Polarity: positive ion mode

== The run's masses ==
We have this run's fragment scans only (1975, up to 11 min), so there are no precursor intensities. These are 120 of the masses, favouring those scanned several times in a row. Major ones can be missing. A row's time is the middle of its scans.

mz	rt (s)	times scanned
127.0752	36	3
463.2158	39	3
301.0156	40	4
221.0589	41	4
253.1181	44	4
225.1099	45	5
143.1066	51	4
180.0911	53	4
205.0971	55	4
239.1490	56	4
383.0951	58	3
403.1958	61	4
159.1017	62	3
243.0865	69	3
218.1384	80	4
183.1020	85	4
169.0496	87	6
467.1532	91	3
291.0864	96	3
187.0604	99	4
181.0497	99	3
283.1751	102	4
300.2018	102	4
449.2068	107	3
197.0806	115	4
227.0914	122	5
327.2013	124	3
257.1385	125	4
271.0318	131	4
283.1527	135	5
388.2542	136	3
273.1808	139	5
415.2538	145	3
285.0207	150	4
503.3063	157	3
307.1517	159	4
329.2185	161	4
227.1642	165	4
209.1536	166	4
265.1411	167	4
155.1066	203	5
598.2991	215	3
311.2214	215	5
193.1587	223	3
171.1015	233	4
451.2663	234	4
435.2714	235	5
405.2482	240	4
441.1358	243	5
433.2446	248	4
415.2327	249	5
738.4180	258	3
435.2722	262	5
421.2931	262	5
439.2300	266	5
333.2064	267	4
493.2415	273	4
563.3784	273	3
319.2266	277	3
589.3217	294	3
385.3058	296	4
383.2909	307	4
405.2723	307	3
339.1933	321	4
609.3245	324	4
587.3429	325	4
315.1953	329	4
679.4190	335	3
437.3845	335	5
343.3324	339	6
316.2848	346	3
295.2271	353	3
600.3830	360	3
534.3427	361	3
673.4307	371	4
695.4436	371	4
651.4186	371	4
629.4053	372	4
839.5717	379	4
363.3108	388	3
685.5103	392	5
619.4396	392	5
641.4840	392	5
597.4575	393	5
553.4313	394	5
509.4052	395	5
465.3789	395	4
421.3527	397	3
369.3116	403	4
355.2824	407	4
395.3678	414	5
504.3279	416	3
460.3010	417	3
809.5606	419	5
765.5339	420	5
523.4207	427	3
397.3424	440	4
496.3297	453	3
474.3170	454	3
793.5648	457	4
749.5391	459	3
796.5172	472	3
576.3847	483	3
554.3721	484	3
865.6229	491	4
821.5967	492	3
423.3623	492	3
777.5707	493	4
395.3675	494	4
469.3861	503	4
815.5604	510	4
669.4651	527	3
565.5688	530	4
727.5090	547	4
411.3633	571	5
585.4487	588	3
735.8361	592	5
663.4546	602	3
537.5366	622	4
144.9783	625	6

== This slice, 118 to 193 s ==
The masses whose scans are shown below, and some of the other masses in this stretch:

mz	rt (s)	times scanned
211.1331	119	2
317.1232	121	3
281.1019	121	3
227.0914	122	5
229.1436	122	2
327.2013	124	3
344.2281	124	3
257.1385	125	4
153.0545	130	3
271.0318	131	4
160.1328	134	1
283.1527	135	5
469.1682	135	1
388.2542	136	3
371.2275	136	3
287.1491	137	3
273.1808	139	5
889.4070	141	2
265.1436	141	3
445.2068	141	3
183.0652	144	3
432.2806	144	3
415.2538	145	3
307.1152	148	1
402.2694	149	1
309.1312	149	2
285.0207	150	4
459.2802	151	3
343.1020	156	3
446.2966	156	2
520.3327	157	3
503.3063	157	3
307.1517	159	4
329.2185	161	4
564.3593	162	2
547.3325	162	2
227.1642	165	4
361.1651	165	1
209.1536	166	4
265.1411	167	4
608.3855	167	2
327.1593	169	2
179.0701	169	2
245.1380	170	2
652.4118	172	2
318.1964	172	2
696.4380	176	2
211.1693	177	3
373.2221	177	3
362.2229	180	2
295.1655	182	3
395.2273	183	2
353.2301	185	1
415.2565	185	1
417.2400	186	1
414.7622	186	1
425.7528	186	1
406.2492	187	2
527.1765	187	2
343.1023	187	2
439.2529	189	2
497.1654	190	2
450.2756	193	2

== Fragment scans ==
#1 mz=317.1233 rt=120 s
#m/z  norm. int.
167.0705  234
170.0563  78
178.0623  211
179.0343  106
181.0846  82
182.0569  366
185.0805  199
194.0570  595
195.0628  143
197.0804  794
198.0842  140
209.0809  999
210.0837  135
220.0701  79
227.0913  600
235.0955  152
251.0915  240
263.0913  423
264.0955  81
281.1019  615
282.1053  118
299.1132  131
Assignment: Ion formula C14H21O8+; adduct and structure open. Possibly formed in the source.
Assigned peaks:
  167.0705: C9H11O3+
  178.0623: C10H10O3+•
  181.0846: C10H13O3+
  182.0569: C9H10O4+•
  185.0805: C9H13O4+
  194.0570: C10H10O4+•
  197.0804: C10H13O4+
  209.0809: C11H13O4+
  227.0913: C11H15O5+
  235.0955: C13H15O4+
  251.0915: C13H15O5+
  263.0913: C14H15O5+
  281.1019: C14H17O6+
  299.1132: C14H19O7+

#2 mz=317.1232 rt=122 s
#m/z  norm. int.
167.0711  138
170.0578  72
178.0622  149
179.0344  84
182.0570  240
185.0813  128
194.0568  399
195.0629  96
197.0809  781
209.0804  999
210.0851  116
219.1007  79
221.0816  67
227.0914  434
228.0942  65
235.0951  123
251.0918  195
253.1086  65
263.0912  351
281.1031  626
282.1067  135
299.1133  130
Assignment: Ion formula C14H21O8+; adduct and structure open. Possibly formed in the source.
Assigned peaks:
  178.0622: C10H10O3+•
  182.0570: C9H10O4+•
  185.0813: C9H13O4+
  194.0568: C10H10O4+•
  197.0809: C10H13O4+
  209.0804: C11H13O4+
  219.1007: C13H15O3+
  227.0914: C11H15O5+
  235.0951: C13H15O4+
  251.0918: C13H15O5+
  263.0912: C14H15O5+
  299.1133: C14H19O7+

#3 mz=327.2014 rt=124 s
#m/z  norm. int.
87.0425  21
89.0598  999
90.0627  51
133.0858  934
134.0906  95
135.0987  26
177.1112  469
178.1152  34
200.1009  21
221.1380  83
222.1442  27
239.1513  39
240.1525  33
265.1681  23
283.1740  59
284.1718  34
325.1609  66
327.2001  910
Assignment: C14H30O8, seen as [M+H]+; assigned to heptaethylene glycol, OCCOCCOCCOCCOCCOCCOCCO. Likely class: Organooxygen compounds.
Assigned peaks:
  89.0598: C4H9O2+ (piece *CCOCCO)
  133.0858: C6H13O3+ (piece *CCOCCOCCO)
  221.1380: C10H21O5+ (piece *CCOCCOCCOCCOCCO)
  283.1740: C12H27O7+
  327.2001: C14H31O8+ (precursor)
Structure candidates for C14H30O8 [M+H]+, most likely first:
  heptaethylene glycol, OCCOCCOCCOCCOCCOCCOCCO, p=95%
  none of these, p=5%

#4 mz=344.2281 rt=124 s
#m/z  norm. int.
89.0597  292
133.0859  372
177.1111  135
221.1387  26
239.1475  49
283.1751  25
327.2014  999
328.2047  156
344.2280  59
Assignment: Appears at about the same time as scan 3, and the two masses fit one molecule, C14H30O8, as [M+H]+ there and [M+NH4]+ here. C14H30O8, seen as [M+NH4]+; assigned to heptaethylene glycol, OCCOCCOCCOCCOCCOCCOCCO. Likely class: Organooxygen compounds.
Assigned peaks:
  89.0597: C4H9O2+ (piece *CCOCCO)
  133.0859: C6H13O3+ (piece *CCOCCOCCO)
  239.1475: C10H23O6+ (piece *OCCOCCOCCOCCOCCO)
  327.2014: C14H31O8+
  344.2280: C14H34NO8+ (precursor)
Structure candidates for C14H30O8 [M+NH4]+, most likely first:
  heptaethylene glycol, OCCOCCOCCOCCOCCOCCOCCO, p=97%
  none of these, p=3%

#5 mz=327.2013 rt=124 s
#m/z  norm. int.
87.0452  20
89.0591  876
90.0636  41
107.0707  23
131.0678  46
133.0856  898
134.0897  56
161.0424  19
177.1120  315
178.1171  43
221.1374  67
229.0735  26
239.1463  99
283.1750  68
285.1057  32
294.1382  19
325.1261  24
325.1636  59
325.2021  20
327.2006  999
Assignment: C14H30O8, seen as [M+H]+; assigned to heptaethylene glycol, OCCOCCOCCOCCOCCOCCOCCO. Likely class: Organooxygen compounds.
Assigned peaks:
  89.0591: C4H9O2+ (piece *CCOCCO)
  133.0856: C6H13O3+ (piece *CCOCCOCCO)
  221.1374: C10H21O5+ (piece *CCOCCOCCOCCOCCO)
  283.1750: C12H27O7+
  327.2006: C14H31O8+ (precursor)
Structure candidates for C14H30O8 [M+H]+, most likely first:
  heptaethylene glycol, OCCOCCOCCOCCOCCOCCOCCO, p=95%
  none of these, p=5%

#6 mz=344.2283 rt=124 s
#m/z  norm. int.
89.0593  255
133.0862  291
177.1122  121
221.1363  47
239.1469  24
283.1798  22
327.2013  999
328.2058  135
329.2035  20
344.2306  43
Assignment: Elutes with scan 3, and together they fit one molecule, C14H30O8, as [M+H]+ there and [M+NH4]+ here. C14H30O8, seen as [M+NH4]+; assigned to heptaethylene glycol, OCCOCCOCCOCCOCCOCCOCCO. Likely class: Organooxygen compounds.
Assigned peaks:
  89.0593: C4H9O2+ (piece *CCOCCO)
  133.0862: C6H13O3+ (piece *CCOCCOCCO)
  327.2013: C14H31O8+
  344.2306: C14H34NO8+ (precursor)
Structure candidates for C14H30O8 [M+NH4]+, most likely first:
  heptaethylene glycol, OCCOCCOCCOCCOCCOCCOCCO, p=97%
  none of these, p=3%

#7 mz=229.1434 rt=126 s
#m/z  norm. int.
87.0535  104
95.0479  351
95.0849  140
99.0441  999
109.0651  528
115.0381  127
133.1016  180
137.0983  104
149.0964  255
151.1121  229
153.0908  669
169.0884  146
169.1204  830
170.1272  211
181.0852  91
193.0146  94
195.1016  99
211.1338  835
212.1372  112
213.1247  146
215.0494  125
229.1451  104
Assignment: Ion formula C12H21O4+; adduct and structure open.
Assigned peaks:
  95.0849: C7H11+
  99.0441: C5H7O2+
  109.0651: C7H9O+
  115.0381: C5H7O3+
  133.1016: C10H13+
  149.0964: C10H13O+
  151.1121: C10H15O+
  153.0908: C9H13O2+
  181.0852: C10H13O3+
  195.1016: C11H15O3+
  229.1451: C12H21O4+ (precursor)

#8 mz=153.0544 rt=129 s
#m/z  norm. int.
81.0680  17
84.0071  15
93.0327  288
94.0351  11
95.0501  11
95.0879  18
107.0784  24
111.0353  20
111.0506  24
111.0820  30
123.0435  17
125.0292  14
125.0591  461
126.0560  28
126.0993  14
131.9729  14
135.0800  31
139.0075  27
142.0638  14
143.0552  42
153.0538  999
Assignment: C8H9O3+; most likely C8H8O3 as [M+H]+. No structure assigned.
Assigned peaks:
  93.0327: C6H5O+
  125.0591: C7H9O2+
  153.0538: C8H9O3+ (precursor)
Structure candidates for C8H8O3 [M+H]+, most likely first:
  Vanillin, COc1cc(C=O)ccc1O, p=29%
  5-methoxy-4-oxocyclohexa-1,5-diene-1-carbaldehyde, COC1=CC(C=O)=CCC1=O, p=7%
  4-methoxy-3-methylcyclohexa-3,5-diene-1,2-dione, COC1=C(C)C(=O)C(=O)C=C1, p=3%
  none of these, p=61%

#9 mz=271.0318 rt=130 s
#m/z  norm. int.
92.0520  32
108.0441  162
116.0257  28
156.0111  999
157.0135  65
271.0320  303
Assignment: [M+H]+ of sulfamethizole (C9H10N4O2S2); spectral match. c1cc(S(=O)(=O)Nc2nnc(C)s2)ccc1N. Compound class: Benzene and substituted derivatives.
Assigned peaks:
  108.0441: C6H6NO+
  156.0111: C6H6NO2S+ (piece *S(=O)(=O)c1ccc(N)cc1)
  271.0320: C9H11N4O2S2+ (precursor)

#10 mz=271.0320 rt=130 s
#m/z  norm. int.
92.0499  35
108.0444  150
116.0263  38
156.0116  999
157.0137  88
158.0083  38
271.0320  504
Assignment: Putatively sulfamethizole (C9H10N4O2S2, [M+H]+): Cc1nnc(NS(=O)(=O)c2ccc(N)cc2)s1 Stereochemistry is not determined. Compound class: Benzenoids > Benzene and substituted derivatives.
Assigned peaks:
  92.0499: C6H6N+ (piece *c1ccc(N)cc1)
  108.0444: C6H6NO+
  156.0116: C6H6NO2S+ (piece *S(=O)(=O)c1ccc(N)cc1)
  158.0083: C6H8NS2+
  271.0320: C9H11N4O2S2+ (precursor)

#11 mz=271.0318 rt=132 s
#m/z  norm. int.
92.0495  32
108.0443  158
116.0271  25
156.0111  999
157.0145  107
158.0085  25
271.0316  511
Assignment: sulfamethizole, C9H10N4O2S2, [M+H]+, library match (level 2). SMILES Cc1nnc(NS(=O)(=O)c2ccc(N)cc2)s1. (Benzene and substituted derivatives).
Assigned peaks:
  92.0495: C6H6N+ (piece *c1ccc(N)cc1)
  108.0443: C6H6NO+
  116.0271: C3H6N3S+
  156.0111: C6H6NO2S+ (piece *S(=O)(=O)c1ccc(N)cc1)
  158.0085: C6H8NS2+
  271.0316: C9H11N4O2S2+ (precursor)

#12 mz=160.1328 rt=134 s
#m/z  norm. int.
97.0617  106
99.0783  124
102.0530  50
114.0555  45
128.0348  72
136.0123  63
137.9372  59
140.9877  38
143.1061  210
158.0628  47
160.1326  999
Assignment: Tentative composition C8H18NO2+.

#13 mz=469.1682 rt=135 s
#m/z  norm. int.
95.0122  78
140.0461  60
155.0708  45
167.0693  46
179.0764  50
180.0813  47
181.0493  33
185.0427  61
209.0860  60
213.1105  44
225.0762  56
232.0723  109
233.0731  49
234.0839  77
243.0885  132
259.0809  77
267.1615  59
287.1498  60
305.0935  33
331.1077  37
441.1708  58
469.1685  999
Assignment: Fragments with one fitting formula: 95.0122 C5H3O2+. No formula scored well. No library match.

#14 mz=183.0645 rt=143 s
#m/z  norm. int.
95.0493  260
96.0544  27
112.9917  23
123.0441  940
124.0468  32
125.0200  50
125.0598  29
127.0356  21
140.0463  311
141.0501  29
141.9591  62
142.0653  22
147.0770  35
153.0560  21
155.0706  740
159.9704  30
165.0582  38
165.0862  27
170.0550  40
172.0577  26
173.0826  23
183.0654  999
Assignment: C9H11O4+; most likely C9H10O4 as [M+H]+. No structure assigned.
Assigned peaks:
  95.0493: C6H7O+
  123.0441: C7H7O2+
  140.0463: C7H8O3+•
  155.0706: C8H11O3+
  183.0654: C9H11O4+ (precursor)
Structure candidates for C9H10O4 [M+H]+, most likely first:
  Syringaldehyde, COc1cc(C=O)cc(OC)c1O, p=28%
  5-hydroxy-2,4-dimethoxybenzaldehyde, COc1cc(OC)c(C=O)cc1O, p=3%
  4-hydroxy-2,5-dimethoxybenzaldehyde, COc1cc(C=O)c(OC)cc1O, p=3%
  none of these, p=66%

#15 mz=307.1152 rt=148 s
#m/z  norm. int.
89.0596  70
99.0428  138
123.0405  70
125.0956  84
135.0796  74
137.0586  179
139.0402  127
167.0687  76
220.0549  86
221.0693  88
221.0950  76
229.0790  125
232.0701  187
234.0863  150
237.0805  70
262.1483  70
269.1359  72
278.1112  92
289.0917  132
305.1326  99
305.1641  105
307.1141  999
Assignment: Tentative composition C14H20NaO6+.

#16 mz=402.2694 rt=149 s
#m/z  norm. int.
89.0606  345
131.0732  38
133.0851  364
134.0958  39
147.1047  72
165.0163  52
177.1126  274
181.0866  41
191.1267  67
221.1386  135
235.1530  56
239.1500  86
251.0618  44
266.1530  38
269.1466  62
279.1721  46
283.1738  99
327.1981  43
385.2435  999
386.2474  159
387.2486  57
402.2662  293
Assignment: C17H40NO9+; most likely C17H36O9 as [M+NH4]+. No structure assigned. Likely class: Organooxygen compounds.
Assigned peaks:
  133.0851: C6H13O3+
  191.1267: C9H19O4+
  221.1386: C10H21O5+
  283.1738: C12H27O7+
  385.2435: C17H37O9+
  402.2662: C17H40NO9+ (precursor)
Structure candidates for C17H36O9 [M+NH4]+, most likely first:
  CC(O)COCCOCCOCCOCCOCCOCCOCCO, p=15%
  COCCOCCOCCOCCOCCOCCOCCOCCO, p=10%
  OCCCOCCOCCOCCOCCOCCOCCOCCO (in silico), p=9%
  none of these, p=66%

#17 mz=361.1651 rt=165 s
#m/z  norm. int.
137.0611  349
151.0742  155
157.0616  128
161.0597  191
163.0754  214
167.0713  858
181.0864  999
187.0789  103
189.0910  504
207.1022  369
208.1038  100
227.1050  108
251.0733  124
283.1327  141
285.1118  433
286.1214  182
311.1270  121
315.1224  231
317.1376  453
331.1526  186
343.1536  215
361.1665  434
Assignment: Ion formula C20H25O6+; adduct and structure open.
Assigned peaks:
  151.0742: C9H11O2+
  161.0597: C10H9O2+
  163.0754: C10H11O2+
  181.0864: C10H13O3+
  189.0910: C12H13O2+
  283.1327: C18H19O3+
  285.1118: C17H17O4+
  311.1270: C19H19O4+
  315.1224: C18H19O5+
  317.1376: C18H21O5+
  331.1526: C19H23O5+
  343.1536: C20H23O5+
  361.1665: C20H25O6+ (precursor)

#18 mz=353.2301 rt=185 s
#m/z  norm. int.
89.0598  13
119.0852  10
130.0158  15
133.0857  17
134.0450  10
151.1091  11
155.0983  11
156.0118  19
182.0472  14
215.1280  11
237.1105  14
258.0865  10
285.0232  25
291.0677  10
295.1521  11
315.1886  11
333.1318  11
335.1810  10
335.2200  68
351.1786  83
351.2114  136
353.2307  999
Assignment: Tentative composition C20H33O5+. A better scan would help confirm this.

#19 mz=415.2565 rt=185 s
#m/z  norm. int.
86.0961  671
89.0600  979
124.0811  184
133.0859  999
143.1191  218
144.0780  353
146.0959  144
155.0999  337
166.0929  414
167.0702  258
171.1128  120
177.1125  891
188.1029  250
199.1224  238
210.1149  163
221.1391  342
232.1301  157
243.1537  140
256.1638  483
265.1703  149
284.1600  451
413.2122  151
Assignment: C19H35N4O6+; most likely C19H34N4O6 as [M+H]+. No structure assigned. A better scan would help confirm this.
Assigned peaks:
  86.0961: C5H12N+
  89.0600: C4H9O2+
  133.0859: C6H13O3+
  146.0959: C10H12N+
  167.0702: C9H11O3+
  171.1128: C8H15N2O2+
  188.1029: C7H14N3O3+
  199.1224: C13H15N2+
  210.1149: C14H14N2+•
  221.1391: C11H17N4O+
  256.1638: C12H22N3O3+
  265.1703: C18H21N2+
  284.1600: C13H22N3O4+

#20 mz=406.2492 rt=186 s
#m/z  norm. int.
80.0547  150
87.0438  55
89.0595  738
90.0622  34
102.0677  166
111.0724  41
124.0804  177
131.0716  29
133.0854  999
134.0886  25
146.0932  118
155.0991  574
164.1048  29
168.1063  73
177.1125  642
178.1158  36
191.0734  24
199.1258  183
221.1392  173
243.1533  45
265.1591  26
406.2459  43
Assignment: Fragments with one fitting formula: 89.0595 C4H9O2+, 87.0438 C4H7O2+. Often a marker: 89.0595 (polyethylene glycol unit); isomers are possible. No formula scored well. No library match.

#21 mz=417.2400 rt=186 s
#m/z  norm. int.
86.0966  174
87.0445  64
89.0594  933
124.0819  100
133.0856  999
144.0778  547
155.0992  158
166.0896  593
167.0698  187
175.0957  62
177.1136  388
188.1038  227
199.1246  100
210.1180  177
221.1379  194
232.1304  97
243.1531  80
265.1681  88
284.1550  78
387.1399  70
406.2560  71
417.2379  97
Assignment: Fragments with one fitting formula: 133.0856 C6H13O3+, 89.0594 C4H9O2+, 87.0445 C4H7O2+, 86.0966 C5H12N+. Often a marker: 133.0856 (polyethylene glycol unit), 89.0594 (polyethylene glycol unit), 86.0966 (leucine or isoleucine immonium); isomers are possible. No formula scored well. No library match.

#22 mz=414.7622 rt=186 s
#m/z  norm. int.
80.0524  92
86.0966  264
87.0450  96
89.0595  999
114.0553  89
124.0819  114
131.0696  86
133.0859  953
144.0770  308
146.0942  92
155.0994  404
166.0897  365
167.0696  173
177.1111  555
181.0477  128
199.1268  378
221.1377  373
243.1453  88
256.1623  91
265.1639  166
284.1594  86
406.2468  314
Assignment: Fragments with one fitting formula: 133.0859 C6H13O3+, 114.0553 C5H8NO2+, 89.0595 C4H9O2+, 86.0966 C5H12N+. Often a marker: 133.0859 (polyethylene glycol unit), 89.0595 (polyethylene glycol unit), 86.0966 (leucine or isoleucine immonium); isomers are possible. No formula scored well. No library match.

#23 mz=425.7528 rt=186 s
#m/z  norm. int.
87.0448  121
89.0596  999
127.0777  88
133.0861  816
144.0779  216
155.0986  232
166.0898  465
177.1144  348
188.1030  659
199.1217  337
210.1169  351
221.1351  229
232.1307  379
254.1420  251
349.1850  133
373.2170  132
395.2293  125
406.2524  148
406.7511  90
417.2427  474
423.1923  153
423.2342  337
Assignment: Fragments with one fitting formula: 133.0861 C6H13O3+, 89.0596 C4H9O2+. Often a marker: 133.0861 (polyethylene glycol unit), 89.0596 (polyethylene glycol unit); isomers are possible. No formula scored well. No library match.

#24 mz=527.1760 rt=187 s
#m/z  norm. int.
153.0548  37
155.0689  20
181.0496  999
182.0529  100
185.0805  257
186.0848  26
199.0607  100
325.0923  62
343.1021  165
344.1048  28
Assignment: Tentatively COc1cc(C(=O)OCC2OC(Oc3cc(OC)c(OC)c(OC)c3)C(O)C(O)C2O)cc(OC)c1O or a related isomer (C24H30O13, [M+H]+). Likely class: Tannins.
Assigned peaks:
  181.0496: C9H9O4+
  185.0805: C9H13O4+
  325.0923: C15H17O8+
  343.1021: C15H19O9+
Structure candidates for C24H30O13 [M+H]+, most likely first:
  COc1cc(C(=O)OCC2OC(Oc3cc(OC)c(OC)c(OC)c3)C(O)C(O)C2O)cc(OC)c1O, p=12%
  COc1cc(OC)c(OC2OC(COC(=O)c3cc(OC)c(O)c(OC)c3)C(O)C(O)C2O)c(OC)c1 (in silico), p=4%
  none of these, p=84%

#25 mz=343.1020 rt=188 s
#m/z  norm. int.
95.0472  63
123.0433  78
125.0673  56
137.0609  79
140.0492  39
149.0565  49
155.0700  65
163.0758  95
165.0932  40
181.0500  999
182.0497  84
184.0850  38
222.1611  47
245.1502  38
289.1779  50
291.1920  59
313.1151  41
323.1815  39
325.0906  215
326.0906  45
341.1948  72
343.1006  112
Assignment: C15H19O9+; most likely C15H18O9 as [M+H]+. No structure assigned.
Assigned peaks:
  123.0433: C7H7O2+
  155.0700: C8H11O3+
  163.0758: C10H11O2+
  181.0500: C9H9O4+
  325.0906: C15H17O8+
  343.1006: C15H19O9+ (precursor)

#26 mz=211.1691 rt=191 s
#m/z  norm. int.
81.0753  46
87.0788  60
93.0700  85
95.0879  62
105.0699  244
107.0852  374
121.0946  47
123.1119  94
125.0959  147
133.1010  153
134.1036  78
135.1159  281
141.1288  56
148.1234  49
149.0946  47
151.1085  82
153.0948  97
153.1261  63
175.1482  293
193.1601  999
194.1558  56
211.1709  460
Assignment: Ion formula C13H23O2+; adduct and structure open.
Assigned peaks:
  93.0700: C7H9+
  105.0699: C8H9+
  107.0852: C8H11+
  125.0959: C8H13O+
  133.1010: C10H13+
  135.1159: C10H15+
  175.1482: C13H19+
  211.1709: C13H23O2+ (precursor)
Structure candidates for C13H22O2 [M+H]+, most likely first:
  Octahydro-2,5,5,8a-tetramethyl-7H-1-benzopyran-7-one, CC1CCC2C(C)(C)CC(=O)CC2(C)O1, p=14%
  CC1CCC2COC(=O)CCC2(C)C1C, p=4%
  none of these, p=82%

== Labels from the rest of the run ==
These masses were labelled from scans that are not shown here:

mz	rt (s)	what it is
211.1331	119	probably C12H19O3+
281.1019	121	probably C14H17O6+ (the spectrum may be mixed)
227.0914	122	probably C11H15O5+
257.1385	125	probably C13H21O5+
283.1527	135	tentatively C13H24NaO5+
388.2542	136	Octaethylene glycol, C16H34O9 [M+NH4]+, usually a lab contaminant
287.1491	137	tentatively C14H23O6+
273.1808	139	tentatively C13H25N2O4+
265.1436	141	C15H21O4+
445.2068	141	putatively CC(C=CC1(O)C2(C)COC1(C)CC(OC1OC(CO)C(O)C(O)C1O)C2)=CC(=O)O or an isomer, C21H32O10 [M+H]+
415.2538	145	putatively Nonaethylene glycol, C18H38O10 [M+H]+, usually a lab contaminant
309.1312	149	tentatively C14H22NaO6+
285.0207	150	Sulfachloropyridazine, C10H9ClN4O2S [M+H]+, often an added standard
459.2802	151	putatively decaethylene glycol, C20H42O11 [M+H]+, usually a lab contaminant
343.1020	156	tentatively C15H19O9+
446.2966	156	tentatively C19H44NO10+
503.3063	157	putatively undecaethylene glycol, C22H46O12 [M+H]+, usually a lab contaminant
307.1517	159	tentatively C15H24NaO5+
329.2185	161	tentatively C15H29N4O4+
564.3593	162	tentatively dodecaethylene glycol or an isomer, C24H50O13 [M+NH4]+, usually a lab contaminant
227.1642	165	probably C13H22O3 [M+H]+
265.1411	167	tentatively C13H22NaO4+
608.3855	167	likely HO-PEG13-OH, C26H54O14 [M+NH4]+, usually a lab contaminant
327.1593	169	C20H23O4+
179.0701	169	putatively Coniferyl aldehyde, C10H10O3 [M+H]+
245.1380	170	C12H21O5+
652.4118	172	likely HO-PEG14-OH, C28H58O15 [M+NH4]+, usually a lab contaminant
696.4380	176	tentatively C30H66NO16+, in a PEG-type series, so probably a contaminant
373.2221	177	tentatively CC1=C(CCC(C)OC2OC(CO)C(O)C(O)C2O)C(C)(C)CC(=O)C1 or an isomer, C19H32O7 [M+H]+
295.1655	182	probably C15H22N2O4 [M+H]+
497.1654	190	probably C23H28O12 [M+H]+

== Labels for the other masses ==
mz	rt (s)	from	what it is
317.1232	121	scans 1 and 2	C14H21O8+
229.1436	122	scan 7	C12H21O4+
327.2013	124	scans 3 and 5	heptaethylene glycol, C14H30O8 [M+H]+, usually a lab contaminant
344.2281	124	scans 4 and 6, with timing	probably [M+NH4]+ of the molecule that gives 327.2013 (heptaethylene glycol), usually a lab contaminant
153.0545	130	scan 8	probably C8H8O3 [M+H]+
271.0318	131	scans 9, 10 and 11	putatively sulfamethizole, C9H10N4O2S2 [M+H]+, often an added standard
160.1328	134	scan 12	tentatively C8H18NO2+
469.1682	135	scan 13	unknown
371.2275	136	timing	probably [M+H]+ of the molecule that gives 388.2542 (Octaethylene glycol), usually a lab contaminant
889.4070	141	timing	probably [2M+H]+ of the molecule that gives 445.2068 (C21H32O10)
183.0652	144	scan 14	probably C9H10O4 [M+H]+
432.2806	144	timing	probably [M+NH4]+ of the molecule that gives 415.2538 (putatively Nonaethylene glycol), usually a lab contaminant
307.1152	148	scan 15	tentatively C14H20NaO6+
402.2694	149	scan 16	probably C17H36O9 [M+NH4]+
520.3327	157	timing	probably [M+NH4]+ of the molecule that gives 503.3063 (putatively undecaethylene glycol), usually a lab contaminant
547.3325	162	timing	probably [M+H]+ of the molecule that gives 564.3593 (tentatively dodecaethylene glycol or an isomer), usually a lab contaminant
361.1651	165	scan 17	C20H25O6+
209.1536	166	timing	probably [M+H-H2O]+ of the molecule that gives 227.1642 (C13H22O3)
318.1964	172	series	likely a PEG-type polymer or detergent, in a series with steps of C2H4O
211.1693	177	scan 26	C13H23O2+
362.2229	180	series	likely a PEG-type polymer or detergent, in a series with steps of C2H4O
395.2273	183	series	likely a PEG-type polymer or detergent, in a series with steps of C2H4O
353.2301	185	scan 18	tentatively C20H33O5+
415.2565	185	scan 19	probably C19H34N4O6 [M+H]+
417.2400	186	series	likely a PEG-type polymer or detergent, in a series with steps of C2H4O
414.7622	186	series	likely a PEG-type polymer or detergent, in a series with steps of C2H4O
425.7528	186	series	likely a PEG-type polymer or detergent, in a series with steps of C2H4O
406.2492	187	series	likely a PEG-type polymer or detergent, in a series with steps of C2H4O
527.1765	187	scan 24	tentatively COc1cc(C(=O)OCC2OC(Oc3cc(OC)c(OC)c(OC)c3)C(O)C(O)C2O)cc(OC)c1O or an isomer, C24H30O13 [M+H]+
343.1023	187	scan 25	probably C15H18O9 [M+H]+
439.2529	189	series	likely a PEG-type polymer or detergent, in a series with steps of C2H4O
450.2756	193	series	likely a PEG-type polymer or detergent, in a series with steps of C2H4O

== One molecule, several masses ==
- At 124 s, 2 masses probably come from one molecule, heptaethylene glycol (C14H30O8), usually a lab contaminant: 327.2013 [M+H]+ and 344.2281 [M+NH4]+.
- At 136 s, 2 masses probably come from one molecule, Octaethylene glycol (C16H34O9), usually a lab contaminant: 388.2542 [M+NH4]+ and 371.2275 [M+H]+.
- At 141 s, 2 masses probably come from one molecule, putatively CC(C=CC1(O)C2(C)COC1(C)CC(OC1OC(CO)C(O)C(O)C1O)C2)=CC(=O)O or an isomer (C21H32O10): 445.2068 [M+H]+ and 889.4070 [2M+H]+.
- At 145 s, 2 masses probably come from one molecule, putatively Nonaethylene glycol (C18H38O10), usually a lab contaminant: 415.2538 [M+H]+ and 432.2806 [M+NH4]+.
- At 157 s, 2 masses probably come from one molecule, putatively undecaethylene glycol (C22H46O12), usually a lab contaminant: 503.3063 [M+H]+ and 520.3327 [M+NH4]+.
- At 162 s, 2 masses probably come from one molecule, tentatively dodecaethylene glycol or an isomer (C24H50O13), usually a lab contaminant: 564.3593 [M+NH4]+ and 547.3325 [M+H]+.
- At 165 s, 2 masses probably come from one molecule, C13H22O3: 227.1642 [M+H]+ and 209.1536 [M+H-H2O]+.